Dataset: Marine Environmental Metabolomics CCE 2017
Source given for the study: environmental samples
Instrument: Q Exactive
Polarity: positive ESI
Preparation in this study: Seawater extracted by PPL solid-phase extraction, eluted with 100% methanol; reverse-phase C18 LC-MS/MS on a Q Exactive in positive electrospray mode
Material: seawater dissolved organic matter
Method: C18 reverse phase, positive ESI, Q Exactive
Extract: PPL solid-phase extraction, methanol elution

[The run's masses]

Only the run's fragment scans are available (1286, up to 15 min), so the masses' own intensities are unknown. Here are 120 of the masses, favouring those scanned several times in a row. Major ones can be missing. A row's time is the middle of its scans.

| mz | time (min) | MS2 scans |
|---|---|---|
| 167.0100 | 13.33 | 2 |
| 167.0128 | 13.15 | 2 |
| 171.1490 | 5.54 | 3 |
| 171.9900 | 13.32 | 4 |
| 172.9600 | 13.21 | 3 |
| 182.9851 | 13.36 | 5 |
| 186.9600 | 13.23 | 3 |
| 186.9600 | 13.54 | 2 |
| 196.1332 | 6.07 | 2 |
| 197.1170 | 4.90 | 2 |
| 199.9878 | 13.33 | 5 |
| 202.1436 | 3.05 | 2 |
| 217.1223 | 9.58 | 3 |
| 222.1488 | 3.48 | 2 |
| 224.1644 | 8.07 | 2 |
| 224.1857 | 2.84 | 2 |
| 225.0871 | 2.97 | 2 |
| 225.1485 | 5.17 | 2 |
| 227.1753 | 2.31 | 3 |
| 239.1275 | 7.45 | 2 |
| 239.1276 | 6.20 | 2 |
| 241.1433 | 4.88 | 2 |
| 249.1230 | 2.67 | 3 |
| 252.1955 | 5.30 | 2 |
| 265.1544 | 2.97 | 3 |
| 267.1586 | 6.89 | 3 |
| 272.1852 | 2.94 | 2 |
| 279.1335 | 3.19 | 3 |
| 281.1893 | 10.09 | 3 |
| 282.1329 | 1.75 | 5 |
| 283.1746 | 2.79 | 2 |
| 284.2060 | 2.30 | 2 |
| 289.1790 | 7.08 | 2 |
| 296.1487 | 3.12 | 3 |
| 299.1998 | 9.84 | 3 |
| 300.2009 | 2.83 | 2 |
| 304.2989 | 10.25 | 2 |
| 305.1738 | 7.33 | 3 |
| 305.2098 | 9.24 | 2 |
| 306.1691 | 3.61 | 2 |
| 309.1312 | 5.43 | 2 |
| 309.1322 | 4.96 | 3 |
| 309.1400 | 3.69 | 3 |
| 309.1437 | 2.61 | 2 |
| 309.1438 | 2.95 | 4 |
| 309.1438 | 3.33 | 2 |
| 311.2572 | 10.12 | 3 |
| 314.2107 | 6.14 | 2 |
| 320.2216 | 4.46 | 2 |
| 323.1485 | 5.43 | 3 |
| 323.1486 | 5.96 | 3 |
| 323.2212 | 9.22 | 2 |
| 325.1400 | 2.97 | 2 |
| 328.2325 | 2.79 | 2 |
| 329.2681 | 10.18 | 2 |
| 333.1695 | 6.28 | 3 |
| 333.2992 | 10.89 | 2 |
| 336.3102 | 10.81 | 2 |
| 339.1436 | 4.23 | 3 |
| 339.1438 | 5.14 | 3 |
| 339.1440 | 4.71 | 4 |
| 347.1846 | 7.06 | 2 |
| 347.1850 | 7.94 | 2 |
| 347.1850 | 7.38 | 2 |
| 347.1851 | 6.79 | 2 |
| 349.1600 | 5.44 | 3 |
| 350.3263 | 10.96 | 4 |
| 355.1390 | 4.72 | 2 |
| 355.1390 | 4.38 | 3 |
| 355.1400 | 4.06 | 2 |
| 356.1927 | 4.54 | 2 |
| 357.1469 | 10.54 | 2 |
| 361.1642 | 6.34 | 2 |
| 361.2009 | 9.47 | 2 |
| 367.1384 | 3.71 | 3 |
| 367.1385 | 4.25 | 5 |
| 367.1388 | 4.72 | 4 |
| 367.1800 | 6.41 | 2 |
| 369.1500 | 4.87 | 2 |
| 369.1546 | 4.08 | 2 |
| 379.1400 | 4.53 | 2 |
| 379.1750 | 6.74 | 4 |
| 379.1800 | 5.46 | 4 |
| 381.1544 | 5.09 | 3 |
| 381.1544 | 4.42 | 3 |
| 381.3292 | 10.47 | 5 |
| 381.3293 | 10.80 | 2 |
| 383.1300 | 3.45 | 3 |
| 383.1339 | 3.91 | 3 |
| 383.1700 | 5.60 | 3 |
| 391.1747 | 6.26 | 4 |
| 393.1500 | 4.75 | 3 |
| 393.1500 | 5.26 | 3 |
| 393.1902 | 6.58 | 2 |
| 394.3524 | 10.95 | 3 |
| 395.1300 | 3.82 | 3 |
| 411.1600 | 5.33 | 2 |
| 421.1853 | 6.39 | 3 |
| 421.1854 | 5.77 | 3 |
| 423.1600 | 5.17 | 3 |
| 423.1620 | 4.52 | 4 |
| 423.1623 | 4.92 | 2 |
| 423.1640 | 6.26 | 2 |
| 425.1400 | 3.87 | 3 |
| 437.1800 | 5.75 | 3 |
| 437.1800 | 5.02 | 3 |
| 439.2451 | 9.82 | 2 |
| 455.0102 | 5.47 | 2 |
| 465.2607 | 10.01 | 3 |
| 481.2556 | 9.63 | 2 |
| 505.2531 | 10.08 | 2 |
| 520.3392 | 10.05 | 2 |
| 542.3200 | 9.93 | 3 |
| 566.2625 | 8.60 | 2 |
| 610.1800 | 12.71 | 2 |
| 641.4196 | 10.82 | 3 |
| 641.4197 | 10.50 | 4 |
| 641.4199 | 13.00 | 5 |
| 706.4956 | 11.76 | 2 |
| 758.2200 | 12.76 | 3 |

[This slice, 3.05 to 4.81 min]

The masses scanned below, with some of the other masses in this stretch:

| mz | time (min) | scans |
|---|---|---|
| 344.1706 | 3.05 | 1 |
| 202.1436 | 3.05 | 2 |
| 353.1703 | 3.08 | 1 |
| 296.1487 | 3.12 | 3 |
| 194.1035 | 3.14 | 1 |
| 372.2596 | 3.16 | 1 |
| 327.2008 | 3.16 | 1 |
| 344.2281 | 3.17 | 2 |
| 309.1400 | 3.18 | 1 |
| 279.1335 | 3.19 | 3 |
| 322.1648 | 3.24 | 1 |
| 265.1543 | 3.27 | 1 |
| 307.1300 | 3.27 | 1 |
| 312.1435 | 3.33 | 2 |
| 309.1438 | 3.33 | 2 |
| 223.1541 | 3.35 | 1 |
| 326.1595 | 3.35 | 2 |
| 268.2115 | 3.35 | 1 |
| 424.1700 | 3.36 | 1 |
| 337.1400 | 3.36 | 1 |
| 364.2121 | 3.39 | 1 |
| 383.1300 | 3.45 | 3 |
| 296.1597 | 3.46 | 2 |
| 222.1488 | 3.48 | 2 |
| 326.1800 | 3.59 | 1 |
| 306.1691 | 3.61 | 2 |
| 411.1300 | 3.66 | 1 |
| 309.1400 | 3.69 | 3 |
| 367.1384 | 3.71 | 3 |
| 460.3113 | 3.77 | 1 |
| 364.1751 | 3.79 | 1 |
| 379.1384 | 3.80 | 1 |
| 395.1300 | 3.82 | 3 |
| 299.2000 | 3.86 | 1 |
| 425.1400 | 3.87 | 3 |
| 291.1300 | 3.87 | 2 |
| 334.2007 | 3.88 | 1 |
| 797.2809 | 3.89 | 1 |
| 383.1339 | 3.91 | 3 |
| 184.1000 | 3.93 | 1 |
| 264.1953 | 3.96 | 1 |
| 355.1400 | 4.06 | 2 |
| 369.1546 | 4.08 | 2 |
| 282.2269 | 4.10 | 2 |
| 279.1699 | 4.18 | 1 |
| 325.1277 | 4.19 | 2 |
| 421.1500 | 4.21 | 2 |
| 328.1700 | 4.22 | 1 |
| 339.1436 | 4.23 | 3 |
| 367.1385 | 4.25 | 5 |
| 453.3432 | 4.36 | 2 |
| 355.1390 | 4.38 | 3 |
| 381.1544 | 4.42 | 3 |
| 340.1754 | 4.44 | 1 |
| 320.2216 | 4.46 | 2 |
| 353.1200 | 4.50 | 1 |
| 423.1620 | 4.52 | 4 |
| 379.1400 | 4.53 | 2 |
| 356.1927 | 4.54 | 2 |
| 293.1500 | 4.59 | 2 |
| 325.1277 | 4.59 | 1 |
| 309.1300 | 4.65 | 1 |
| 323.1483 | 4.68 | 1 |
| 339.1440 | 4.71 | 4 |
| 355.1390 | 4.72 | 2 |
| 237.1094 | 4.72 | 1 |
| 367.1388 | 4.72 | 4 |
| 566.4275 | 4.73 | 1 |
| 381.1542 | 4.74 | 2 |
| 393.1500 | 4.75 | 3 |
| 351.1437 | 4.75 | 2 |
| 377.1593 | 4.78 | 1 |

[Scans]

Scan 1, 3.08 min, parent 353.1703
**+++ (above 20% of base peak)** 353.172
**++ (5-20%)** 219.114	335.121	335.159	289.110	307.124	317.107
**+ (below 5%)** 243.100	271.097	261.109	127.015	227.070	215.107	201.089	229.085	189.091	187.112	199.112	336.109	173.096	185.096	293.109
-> Unknown.

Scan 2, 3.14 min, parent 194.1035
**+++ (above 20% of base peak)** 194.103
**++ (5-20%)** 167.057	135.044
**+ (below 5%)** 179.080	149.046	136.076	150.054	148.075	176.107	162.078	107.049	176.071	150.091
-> Likely siloxane background ion. Confidence 0.95.

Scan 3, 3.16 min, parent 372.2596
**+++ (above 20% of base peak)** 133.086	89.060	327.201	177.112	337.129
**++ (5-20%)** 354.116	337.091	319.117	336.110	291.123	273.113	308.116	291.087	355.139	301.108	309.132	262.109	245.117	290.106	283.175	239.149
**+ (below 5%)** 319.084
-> Neutral losses: C2H7N to 327.201. Small ions: 89.060 C4H9O2+.

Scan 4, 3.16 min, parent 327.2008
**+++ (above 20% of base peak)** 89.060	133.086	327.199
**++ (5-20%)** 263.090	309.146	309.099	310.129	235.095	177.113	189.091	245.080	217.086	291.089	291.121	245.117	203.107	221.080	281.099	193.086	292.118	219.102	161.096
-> Tentatively heptaethylene glycol, OCCOCCOCCOCCOCCOCCOCCO (C14H30O8, [M+H]+). This scan alone may not settle the call. Confidence 0.56.
Structure candidates for C14H30O8 [M+H]+, most likely first: heptaethylene glycol, OCCOCCOCCOCCOCCOCCOCCO, p=0.56; COCCOCOCCOCCOCCOCOCCOC, p=0.03; not listed, p=0.41
Peak assignments: m/z 327.199 C14H31O8+ (precursor); m/z 177.113 C8H17O4+; m/z 161.096 C11H13O+; m/z 89.060 C4H9O2+

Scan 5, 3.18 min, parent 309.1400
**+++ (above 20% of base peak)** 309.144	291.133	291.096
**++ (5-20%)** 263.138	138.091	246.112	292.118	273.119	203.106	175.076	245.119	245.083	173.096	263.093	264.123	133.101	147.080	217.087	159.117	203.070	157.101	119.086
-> Probably not a sample metabolite as such: calcium adduct ion, CaC10H27N3O3S+. Confidence 0.60.

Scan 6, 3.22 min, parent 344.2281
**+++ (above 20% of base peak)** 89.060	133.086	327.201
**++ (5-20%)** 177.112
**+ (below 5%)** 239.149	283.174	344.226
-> Comes out with scan 4, and the two masses fit one molecule, C14H30O8, as [M+H]+ there and [M+NH4]+ here. Best structure, with high confidence: heptaethylene glycol, OCCOCCOCCOCCOCCOCCOCCO (C14H30O8, [M+NH4]+). Confidence 0.96.
Structure candidates for C14H30O8 [M+NH4]+, most likely first: heptaethylene glycol, OCCOCCOCCOCCOCCOCCOCCO, p=0.96; not listed, p=0.04
Peak assignments: m/z 344.226 C14H34NO8+ (precursor); m/z 327.201 C14H31O8+ loss of NH3; m/z 177.112 C8H17O4+; m/z 89.060 C4H9O2+

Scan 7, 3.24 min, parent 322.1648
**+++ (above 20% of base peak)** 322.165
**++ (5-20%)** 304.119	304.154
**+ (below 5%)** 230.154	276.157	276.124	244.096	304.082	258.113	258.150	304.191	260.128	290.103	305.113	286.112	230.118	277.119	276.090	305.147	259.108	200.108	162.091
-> Likely formula C17H23NO5 ([M+H]+, ion C17H24NO5+). Confidence 0.89.
Peak assignments: m/z 322.165 C17H24NO5+ (precursor); m/z 304.154 C17H22NO4+ loss of H2O; m/z 276.124 C15H18NO4+ loss of C2H6O; m/z 260.128 C15H18NO3+ loss of C2H6O2; m/z 258.150 C16H20NO2+ loss of CH2O2 + H2O; m/z 258.113 C15H16NO3+; m/z 244.096 C14H14NO3+; m/z 230.154 C15H20NO+ loss of C2H4O4; m/z 230.118 C14H16NO2+ loss of C3H8O3; m/z 200.108 C13H14NO+; m/z 162.091 C10H12NO+

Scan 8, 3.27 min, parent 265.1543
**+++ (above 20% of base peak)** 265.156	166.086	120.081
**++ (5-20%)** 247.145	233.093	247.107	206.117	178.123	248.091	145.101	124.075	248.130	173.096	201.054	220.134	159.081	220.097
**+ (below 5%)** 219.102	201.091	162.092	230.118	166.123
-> Likely formula C14H20N2O3 ([M+H]+, ion C14H21N2O3+). Confidence 0.74.
Peak assignments: m/z 265.156 C14H21N2O3+ (precursor); m/z 230.118 C14H16NO2+ loss of H2O + NH3; m/z 220.097 C12H14NO3+ loss of C2H7N; m/z 219.102 C13H15O3+ loss of CH6N2; m/z 206.117 C12H16NO2+ loss of C2H5NO; m/z 201.091 C13H13O2+; m/z 178.123 C11H16NO+ loss of C3H5NO2; m/z 173.096 C12H13O+ loss of C2H8N2O2; m/z 166.123 C10H16NO+ loss of C4H5NO2; m/z 166.086 C9H12NO2+ loss of C5H9NO; m/z 162.092 C10H12NO+; m/z 159.081 C11H11O+; m/z 124.075 C7H10NO+; m/z 120.081 C8H10N+

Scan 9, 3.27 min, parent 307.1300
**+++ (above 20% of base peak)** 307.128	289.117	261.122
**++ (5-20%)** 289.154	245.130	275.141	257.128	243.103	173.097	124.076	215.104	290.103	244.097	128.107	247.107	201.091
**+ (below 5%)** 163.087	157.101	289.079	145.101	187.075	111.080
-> Ion formula probably C15H19N2O5+. Confidence 0.85.
Peak assignments: m/z 307.128 C15H19N2O5+ (precursor); m/z 289.117 C15H17N2O4+ loss of H2O; m/z 247.107 C13H15N2O3+ loss of C2H4O2; m/z 244.097 C14H14NO3+ loss of CH5NO2; m/z 201.091 C13H13O2+; m/z 187.075 C12H11O2+; m/z 173.097 C12H13O+; m/z 163.087 C9H11N2O+; m/z 157.101 C12H13+; m/z 128.107 C7H14NO+; m/z 124.076 C7H10NO+; m/z 111.080 C7H11O+

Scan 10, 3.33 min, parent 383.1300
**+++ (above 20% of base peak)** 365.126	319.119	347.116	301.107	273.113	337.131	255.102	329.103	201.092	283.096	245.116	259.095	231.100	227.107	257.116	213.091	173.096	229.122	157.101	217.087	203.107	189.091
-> Probably not a sample metabolite as such: calcium adduct ion, CaC18H28O4Cl+. Confidence 0.62.

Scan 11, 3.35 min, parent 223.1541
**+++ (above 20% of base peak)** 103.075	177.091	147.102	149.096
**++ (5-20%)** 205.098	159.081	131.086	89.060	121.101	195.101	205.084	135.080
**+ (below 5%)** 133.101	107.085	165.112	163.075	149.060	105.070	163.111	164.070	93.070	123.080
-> [M+H]+ of C10H22O5; a weak lead is Tetraglyme, COCCOCCOCCOCCOC or something close to it. Confidence 0.67.
Structure candidates for C10H22O5 [M+H]+, most likely first: Tetraglyme, COCCOCCOCCOCCOC, p=0.19; not listed, p=0.81
Peak assignments: m/z 165.112 C7H17O4+ loss of C3H6O; m/z 147.102 C7H15O3+ loss of C3H8O2; m/z 135.080 C9H11O+; m/z 121.101 C9H13+; m/z 107.085 C8H11+; m/z 103.075 C5H11O2+; m/z 89.060 C4H9O2+

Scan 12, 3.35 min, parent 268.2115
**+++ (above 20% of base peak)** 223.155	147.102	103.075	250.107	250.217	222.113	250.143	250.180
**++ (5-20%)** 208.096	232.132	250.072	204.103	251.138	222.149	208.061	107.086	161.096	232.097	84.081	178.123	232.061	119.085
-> Ion formula probably C12H30NO5+. This spectrum alone may not be enough to confirm it.

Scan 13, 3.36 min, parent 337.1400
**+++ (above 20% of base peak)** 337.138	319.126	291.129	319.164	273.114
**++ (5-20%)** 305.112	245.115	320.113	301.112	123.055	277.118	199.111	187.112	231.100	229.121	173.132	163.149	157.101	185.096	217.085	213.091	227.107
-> Ion formula probably C16H21N2O6+. This scan alone may not settle the call. Confidence 0.83.
Peak assignments: m/z 337.138 C16H21N2O6+ (precursor); m/z 320.113 C16H18NO6+ loss of NH3; m/z 305.112 C15H17N2O5+ loss of CH4O; m/z 277.118 C14H17N2O4+ loss of C2H4O2; m/z 227.107 C15H15O2+; m/z 213.091 C14H13O2+; m/z 199.111 C14H15O+; m/z 187.112 C13H15O+; m/z 185.096 C13H13O+; m/z 173.132 C13H17+; m/z 163.149 C12H19+; m/z 157.101 C12H13+; m/z 123.055 C6H7N2O+

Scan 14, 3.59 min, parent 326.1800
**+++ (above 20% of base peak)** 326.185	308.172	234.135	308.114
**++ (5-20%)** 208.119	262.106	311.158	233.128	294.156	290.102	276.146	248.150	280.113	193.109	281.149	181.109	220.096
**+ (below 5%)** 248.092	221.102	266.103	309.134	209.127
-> Unassigned.

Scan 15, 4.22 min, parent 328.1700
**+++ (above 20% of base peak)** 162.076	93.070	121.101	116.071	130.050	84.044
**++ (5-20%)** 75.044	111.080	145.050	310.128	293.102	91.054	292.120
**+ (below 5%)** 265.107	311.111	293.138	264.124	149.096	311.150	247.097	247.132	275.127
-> Small ions: 162.076 C6H12NO4+, 130.050 C5H8NO3+, 121.101 C9H13+, 116.071 C5H10NO2+, 111.080 C7H11O+, 93.070 C7H9+, 91.054 C7H7+, 84.044 C4H6NO+, 75.044 C3H7O2+.

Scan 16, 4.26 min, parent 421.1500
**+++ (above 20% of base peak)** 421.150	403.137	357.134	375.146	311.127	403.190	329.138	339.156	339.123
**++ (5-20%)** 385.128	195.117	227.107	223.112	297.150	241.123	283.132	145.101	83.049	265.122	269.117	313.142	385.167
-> The ion is C21H25O9+. Confidence 0.92.
Peak assignments: m/z 421.150 C21H25O9+ (precursor); m/z 385.128 C21H21O7+ loss of 2 H2O; m/z 357.134 C20H21O6+ loss of CH2O2 + H2O; m/z 339.123 C20H19O5+; m/z 329.138 C19H21O5+ loss of C2H4O4; m/z 313.142 C19H21O4+; m/z 311.127 C19H19O4+; m/z 283.132 C18H19O3+; m/z 269.117 C17H17O3+; m/z 265.122 C18H17O2+; m/z 241.123 C16H17O2+; m/z 227.107 C15H15O2+; m/z 223.112 C16H15O+; m/z 195.117 C15H15+; m/z 83.049 C5H7O+

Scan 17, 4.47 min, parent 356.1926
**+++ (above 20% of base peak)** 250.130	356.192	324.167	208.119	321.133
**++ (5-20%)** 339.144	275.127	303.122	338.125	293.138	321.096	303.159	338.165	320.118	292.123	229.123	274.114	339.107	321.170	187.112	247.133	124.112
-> Neutral losses: CH4O to 324.167. Small ions: 124.112 C8H14N+.

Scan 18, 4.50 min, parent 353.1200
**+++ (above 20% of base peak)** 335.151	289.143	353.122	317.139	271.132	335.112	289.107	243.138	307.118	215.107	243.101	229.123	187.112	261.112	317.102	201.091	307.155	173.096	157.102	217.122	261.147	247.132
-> Probably not a sample metabolite as such: calcium adduct ion, CaC15H25N2O3S+. Confidence 0.66.

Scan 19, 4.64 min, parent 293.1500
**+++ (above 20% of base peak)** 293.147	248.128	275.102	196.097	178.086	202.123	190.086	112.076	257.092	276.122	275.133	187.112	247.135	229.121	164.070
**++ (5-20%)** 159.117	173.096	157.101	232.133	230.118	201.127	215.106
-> Neutral losses: CH3NO to 248.128. Small ions: 173.096 C12H13O+, 159.117 C12H15+, 157.101 C12H13+, 112.076 C6H10NO+.

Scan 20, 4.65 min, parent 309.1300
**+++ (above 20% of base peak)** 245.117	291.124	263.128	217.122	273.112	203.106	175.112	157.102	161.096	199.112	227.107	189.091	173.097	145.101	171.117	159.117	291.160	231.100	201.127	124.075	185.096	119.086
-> Ion formula probably C16H21O6+. Confidence 0.80.
Peak assignments: m/z 273.112 C16H17O4+ loss of 2 H2O; m/z 263.128 C15H19O4+ loss of CH2O2; m/z 245.117 C15H17O3+ loss of CH2O2 + H2O; m/z 227.107 C15H15O2+; m/z 217.122 C14H17O2+ loss of C2H4O4; m/z 201.127 C14H17O+; m/z 199.112 C14H15O+; m/z 189.091 C12H13O2+; m/z 185.096 C13H13O+; m/z 175.112 C12H15O+; m/z 173.097 C12H13O+; m/z 171.117 C13H15+; m/z 161.096 C11H13O+; m/z 159.117 C12H15+; m/z 157.102 C12H13+; m/z 119.086 C9H11+

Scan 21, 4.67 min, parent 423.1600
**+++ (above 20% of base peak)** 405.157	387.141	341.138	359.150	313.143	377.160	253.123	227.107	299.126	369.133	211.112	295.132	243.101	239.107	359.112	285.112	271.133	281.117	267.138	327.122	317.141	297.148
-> Probably not a sample metabolite as such: calcium adduct ion, CaC16H33NO7S+. This scan alone may not settle the call. Confidence 0.80.

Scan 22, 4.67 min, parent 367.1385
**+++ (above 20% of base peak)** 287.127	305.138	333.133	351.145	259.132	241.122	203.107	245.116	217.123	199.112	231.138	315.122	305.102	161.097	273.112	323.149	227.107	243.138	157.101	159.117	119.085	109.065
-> Likely formula C18H22O8 ([M+H]+, ion C18H23O8+). This scan alone may not settle the call. Confidence 0.78.
Peak assignments: m/z 323.149 C17H23O6+ loss of CO2; m/z 305.138 C17H21O5+ loss of CH2O3; m/z 305.102 C16H17O6+ loss of C2H6O2; m/z 287.127 C17H19O4+ loss of CH4O4; m/z 273.112 C16H17O4+ loss of C2H6O4; m/z 259.132 C16H19O3+; m/z 243.138 C16H19O2+; m/z 241.122 C16H17O2+; m/z 231.138 C15H19O2+; m/z 227.107 C15H15O2+; m/z 217.123 C14H17O2+; m/z 203.107 C13H15O2+; m/z 199.112 C14H15O+; m/z 161.097 C11H13O+; m/z 159.117 C12H15+; m/z 157.101 C12H13+; m/z 119.085 C9H11+; m/z 109.065 C7H9O+

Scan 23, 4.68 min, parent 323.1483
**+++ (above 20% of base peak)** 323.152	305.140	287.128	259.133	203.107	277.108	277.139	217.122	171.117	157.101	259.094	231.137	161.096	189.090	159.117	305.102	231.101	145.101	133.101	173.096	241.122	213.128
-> Neutral losses: 2 H2O to 287.128, CH2O2 + H2O to 259.133, C6H10O5 to 161.096. Small ions: 171.117 C13H15+, 159.117 C12H15+, 157.101 C12H13+.

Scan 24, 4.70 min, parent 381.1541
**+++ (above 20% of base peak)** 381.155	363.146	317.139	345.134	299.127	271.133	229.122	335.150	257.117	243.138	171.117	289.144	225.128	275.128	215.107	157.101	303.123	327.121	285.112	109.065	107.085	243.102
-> Likely formula C19H24O8 ([M+H]+, ion C19H25O8+). Confidence 0.95.
Peak assignments: m/z 381.155 C19H25O8+ (precursor); m/z 345.134 C19H21O6+ loss of 2 H2O; m/z 335.150 C18H23O6+ loss of CH2O2; m/z 317.139 C18H21O5+ loss of CH2O2 + H2O; m/z 303.123 C17H19O5+ loss of C2H6O3; m/z 299.127 C18H19O4+; m/z 289.144 C17H21O4+ loss of C2H4O4; m/z 285.112 C17H17O4+; m/z 275.128 C16H19O4+; m/z 271.133 C17H19O3+; m/z 257.117 C16H17O3+; m/z 243.138 C16H19O2+; m/z 243.102 C15H15O3+; m/z 229.122 C15H17O2+; m/z 225.128 C16H17O+; m/z 215.107 C14H15O2+; m/z 171.117 C13H15+; m/z 157.101 C12H13+; m/z 109.065 C7H9O+; m/z 107.085 C8H11+

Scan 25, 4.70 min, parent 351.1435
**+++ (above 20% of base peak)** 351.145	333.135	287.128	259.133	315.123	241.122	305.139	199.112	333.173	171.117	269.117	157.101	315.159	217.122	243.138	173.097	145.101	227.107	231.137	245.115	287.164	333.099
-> Likely formula C18H22O7 ([M+H]+, ion C18H23O7+). Confidence 0.92.
Structure candidates for C18H22O7 [M+H]+, most likely first: CCc1oc(=O)cc2c1CC1OC(=O)C3(C)C(O)C(O)C(O)C2(C)C13, p=0.21; CC1C(=O)OC2CC34C5CC(C(C)(C)C)C3C(=O)OC4(C(=O)O5)C21O, p=0.06; CC(C)c1oc(=O)cc2c1C(O)C1OC(=O)C3CC(O)C(O)C2(C)C31, p=0.04; CC(O)C1OC(=O)C=C2C3(C)C(O)CCC4(C)C(=O)OC(C43)C3OC213, p=0.04; CC(C)C1OC(=O)C2=C1C(O)C1OC(=O)C3(C)C(O)C4OC4C2(C)C13, p=0.03; not listed, p=0.62
Peak assignments: m/z 351.145 C18H23O7+ (precursor); m/z 315.123 C18H19O5+ loss of 2 H2O; m/z 305.139 C17H21O5+ loss of CH2O2; m/z 287.128 C17H19O4+ loss of CH2O2 + H2O; m/z 269.117 C17H17O3+; m/z 259.133 C16H19O3+ loss of C2H4O4; m/z 243.138 C16H19O2+; m/z 241.122 C16H17O2+; m/z 231.137 C15H19O2+; m/z 227.107 C15H15O2+; m/z 217.122 C14H17O2+; m/z 199.112 C14H15O+; m/z 173.097 C12H13O+; m/z 171.117 C13H15+; m/z 157.101 C12H13+

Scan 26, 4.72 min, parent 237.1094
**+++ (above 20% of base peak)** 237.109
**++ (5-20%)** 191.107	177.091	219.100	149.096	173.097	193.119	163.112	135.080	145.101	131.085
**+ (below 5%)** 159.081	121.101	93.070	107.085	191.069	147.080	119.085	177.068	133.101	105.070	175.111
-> The ion is C11H18NaO4+. Another ion of the same compound would help confirm this. Confidence 0.97.
Peak assignments: m/z 237.109 C11H18NaO4+ (precursor); m/z 219.100 C11H16NaO3+ loss of H2O; m/z 193.119 C10H18NaO2+ loss of CO2; m/z 177.091 C11H13O2+; m/z 163.112 C11H15O+; m/z 159.081 C11H11O+; m/z 149.096 C10H13O+; m/z 147.080 C10H11O+; m/z 135.080 C9H11O+; m/z 131.085 C10H11+; m/z 121.101 C9H13+; m/z 119.085 C9H11+; m/z 107.085 C8H11+; m/z 105.070 C8H9+; m/z 93.070 C7H9+

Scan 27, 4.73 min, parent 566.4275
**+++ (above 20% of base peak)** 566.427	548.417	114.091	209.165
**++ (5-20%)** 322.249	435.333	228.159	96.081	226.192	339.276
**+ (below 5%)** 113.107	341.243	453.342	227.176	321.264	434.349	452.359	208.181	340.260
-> Tentatively O=C1CCCCCNC(=O)CCCCCNC(=O)CCCCCNC(=O)CCCCCNC(=O)CCCCCN1 (C30H55N5O5, [M+H]+). Confidence 0.58.
Structure candidates for C30H55N5O5 [M+H]+, most likely first: O=C1CCCCCNC(=O)CCCCCNC(=O)CCCCCNC(=O)CCCCCNC(=O)CCCCCN1, p=0.58; not listed, p=0.42
Peak assignments: m/z 566.427 C30H56N5O5+ (precursor); m/z 548.417 C30H54N5O4+ loss of H2O; m/z 453.342 C24H45N4O4+; m/z 452.359 C24H46N5O3+; m/z 435.333 C24H43N4O3+; m/z 434.349 C24H44N5O2+; m/z 341.243 C18H33N2O4+; m/z 339.276 C18H35N4O2+; m/z 322.249 C18H32N3O2+; m/z 228.159 C12H22NO3+; m/z 227.176 C12H23N2O2+; m/z 226.192 C12H24N3O+; m/z 209.165 C12H21N2O+; m/z 208.181 C12H22N3+; m/z 114.091 C6H12NO+; m/z 113.107 C6H13N2+; m/z 96.081 C6H10N+

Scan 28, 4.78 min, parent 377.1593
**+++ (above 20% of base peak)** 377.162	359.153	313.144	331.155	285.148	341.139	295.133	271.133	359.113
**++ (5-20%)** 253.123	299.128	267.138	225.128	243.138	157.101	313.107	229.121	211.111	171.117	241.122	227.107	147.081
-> Neutral losses: 2 H2O to 341.139, CH2O2 to 331.155, CH2O2 + H2O to 313.144. Small ions: 171.117 C13H15+, 157.101 C12H13+.

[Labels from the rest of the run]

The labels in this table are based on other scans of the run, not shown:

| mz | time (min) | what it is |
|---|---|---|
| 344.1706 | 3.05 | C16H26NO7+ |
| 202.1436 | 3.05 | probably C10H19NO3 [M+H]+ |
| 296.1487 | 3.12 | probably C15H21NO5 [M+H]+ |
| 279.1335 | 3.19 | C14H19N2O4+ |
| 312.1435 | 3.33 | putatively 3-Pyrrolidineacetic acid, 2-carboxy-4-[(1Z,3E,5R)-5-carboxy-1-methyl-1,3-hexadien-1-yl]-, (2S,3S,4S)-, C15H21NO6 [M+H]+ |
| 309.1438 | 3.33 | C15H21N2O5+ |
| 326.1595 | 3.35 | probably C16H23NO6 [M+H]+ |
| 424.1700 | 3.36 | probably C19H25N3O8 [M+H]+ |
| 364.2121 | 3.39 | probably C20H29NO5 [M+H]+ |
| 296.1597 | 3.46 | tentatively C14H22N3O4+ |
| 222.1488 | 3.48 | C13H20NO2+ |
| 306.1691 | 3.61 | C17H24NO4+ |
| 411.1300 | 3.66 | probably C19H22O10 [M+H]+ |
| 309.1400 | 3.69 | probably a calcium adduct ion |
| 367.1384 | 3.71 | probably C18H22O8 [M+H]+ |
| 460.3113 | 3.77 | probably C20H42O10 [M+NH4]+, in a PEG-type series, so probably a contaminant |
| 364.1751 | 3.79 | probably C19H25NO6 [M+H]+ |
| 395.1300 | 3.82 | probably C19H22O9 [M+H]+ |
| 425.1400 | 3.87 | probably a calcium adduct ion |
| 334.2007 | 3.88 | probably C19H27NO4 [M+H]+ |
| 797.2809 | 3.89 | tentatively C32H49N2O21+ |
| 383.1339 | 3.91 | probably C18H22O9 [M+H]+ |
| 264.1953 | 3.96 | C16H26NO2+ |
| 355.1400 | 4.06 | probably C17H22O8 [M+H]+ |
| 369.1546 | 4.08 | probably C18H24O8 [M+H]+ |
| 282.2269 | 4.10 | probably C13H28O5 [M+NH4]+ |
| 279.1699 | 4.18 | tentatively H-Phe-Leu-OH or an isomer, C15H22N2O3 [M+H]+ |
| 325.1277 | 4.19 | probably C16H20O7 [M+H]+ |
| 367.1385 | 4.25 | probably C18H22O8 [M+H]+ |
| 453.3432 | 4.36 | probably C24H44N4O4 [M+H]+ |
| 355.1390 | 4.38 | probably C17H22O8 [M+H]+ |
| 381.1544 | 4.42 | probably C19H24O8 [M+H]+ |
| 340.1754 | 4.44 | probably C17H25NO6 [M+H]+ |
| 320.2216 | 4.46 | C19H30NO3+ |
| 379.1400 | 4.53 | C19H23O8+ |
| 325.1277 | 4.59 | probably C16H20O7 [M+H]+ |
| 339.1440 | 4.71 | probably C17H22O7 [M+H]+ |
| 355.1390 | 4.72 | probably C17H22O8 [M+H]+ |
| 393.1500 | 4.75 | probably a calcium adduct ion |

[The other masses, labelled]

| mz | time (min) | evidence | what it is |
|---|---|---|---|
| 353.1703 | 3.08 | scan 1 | unassigned |
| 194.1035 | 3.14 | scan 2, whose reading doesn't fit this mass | unassigned |
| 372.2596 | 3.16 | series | likely an ethoxylated polymer, one of a series 44.026 Da apart in neutral mass |
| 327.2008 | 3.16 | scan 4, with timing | probably [M+H]+ of the molecule that gives 344.2281 (heptaethylene glycol), usually a lab contaminant |
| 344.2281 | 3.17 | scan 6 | heptaethylene glycol, C14H30O8 [M+NH4]+, usually a lab contaminant |
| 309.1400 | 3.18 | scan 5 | probably a calcium adduct ion |
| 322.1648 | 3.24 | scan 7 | probably C17H23NO5 [M+H]+ |
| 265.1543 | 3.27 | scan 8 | probably C14H20N2O3 [M+H]+ |
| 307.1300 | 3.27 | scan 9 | tentatively C15H19N2O5+ |
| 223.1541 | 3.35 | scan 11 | tentatively Tetraglyme or an isomer, C10H22O5 [M+H]+, usually a lab contaminant |
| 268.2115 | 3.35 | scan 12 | tentatively C12H30NO5+ |
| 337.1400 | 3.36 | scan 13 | tentatively C16H21N2O6+ |
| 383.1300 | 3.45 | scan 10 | probably a calcium adduct ion |
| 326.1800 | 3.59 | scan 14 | unassigned |
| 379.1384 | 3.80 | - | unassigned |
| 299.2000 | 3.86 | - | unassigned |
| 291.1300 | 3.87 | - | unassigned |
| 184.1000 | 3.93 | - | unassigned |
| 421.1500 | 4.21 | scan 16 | C21H25O9+ |
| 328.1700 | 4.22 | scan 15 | unassigned |
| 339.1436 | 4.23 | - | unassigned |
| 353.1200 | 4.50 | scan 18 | probably a calcium adduct ion |
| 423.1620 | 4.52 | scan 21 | probably a calcium adduct ion |
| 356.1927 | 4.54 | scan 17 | unassigned |
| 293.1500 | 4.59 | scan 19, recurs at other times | unassigned (perhaps background, or a peak's tail) |
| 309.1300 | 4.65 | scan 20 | tentatively C16H21O6+ |
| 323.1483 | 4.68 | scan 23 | unassigned |
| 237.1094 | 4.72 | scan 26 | probably C11H18NaO4+ |
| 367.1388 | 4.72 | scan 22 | probably C18H22O8 [M+H]+ |
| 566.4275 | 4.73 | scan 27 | tentatively O=C1CCCCCNC(=O)CCCCCNC(=O)CCCCCNC(=O)CCCCCNC(=O)CCCCCN1, C30H55N5O5 [M+H]+, usually a lab contaminant |
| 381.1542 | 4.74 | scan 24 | probably C19H24O8 [M+H]+ |
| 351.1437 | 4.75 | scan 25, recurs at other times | probably C18H22O7 [M+H]+ (perhaps background, or a peak's tail) |
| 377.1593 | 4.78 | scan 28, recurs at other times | unassigned (perhaps background, or a peak's tail) |

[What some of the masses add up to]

- At 3.17 min, 2 masses probably come from one molecule, heptaethylene glycol (C14H30O8), usually a lab contaminant: 344.2281 [M+NH4]+ and 327.2008 [M+H]+.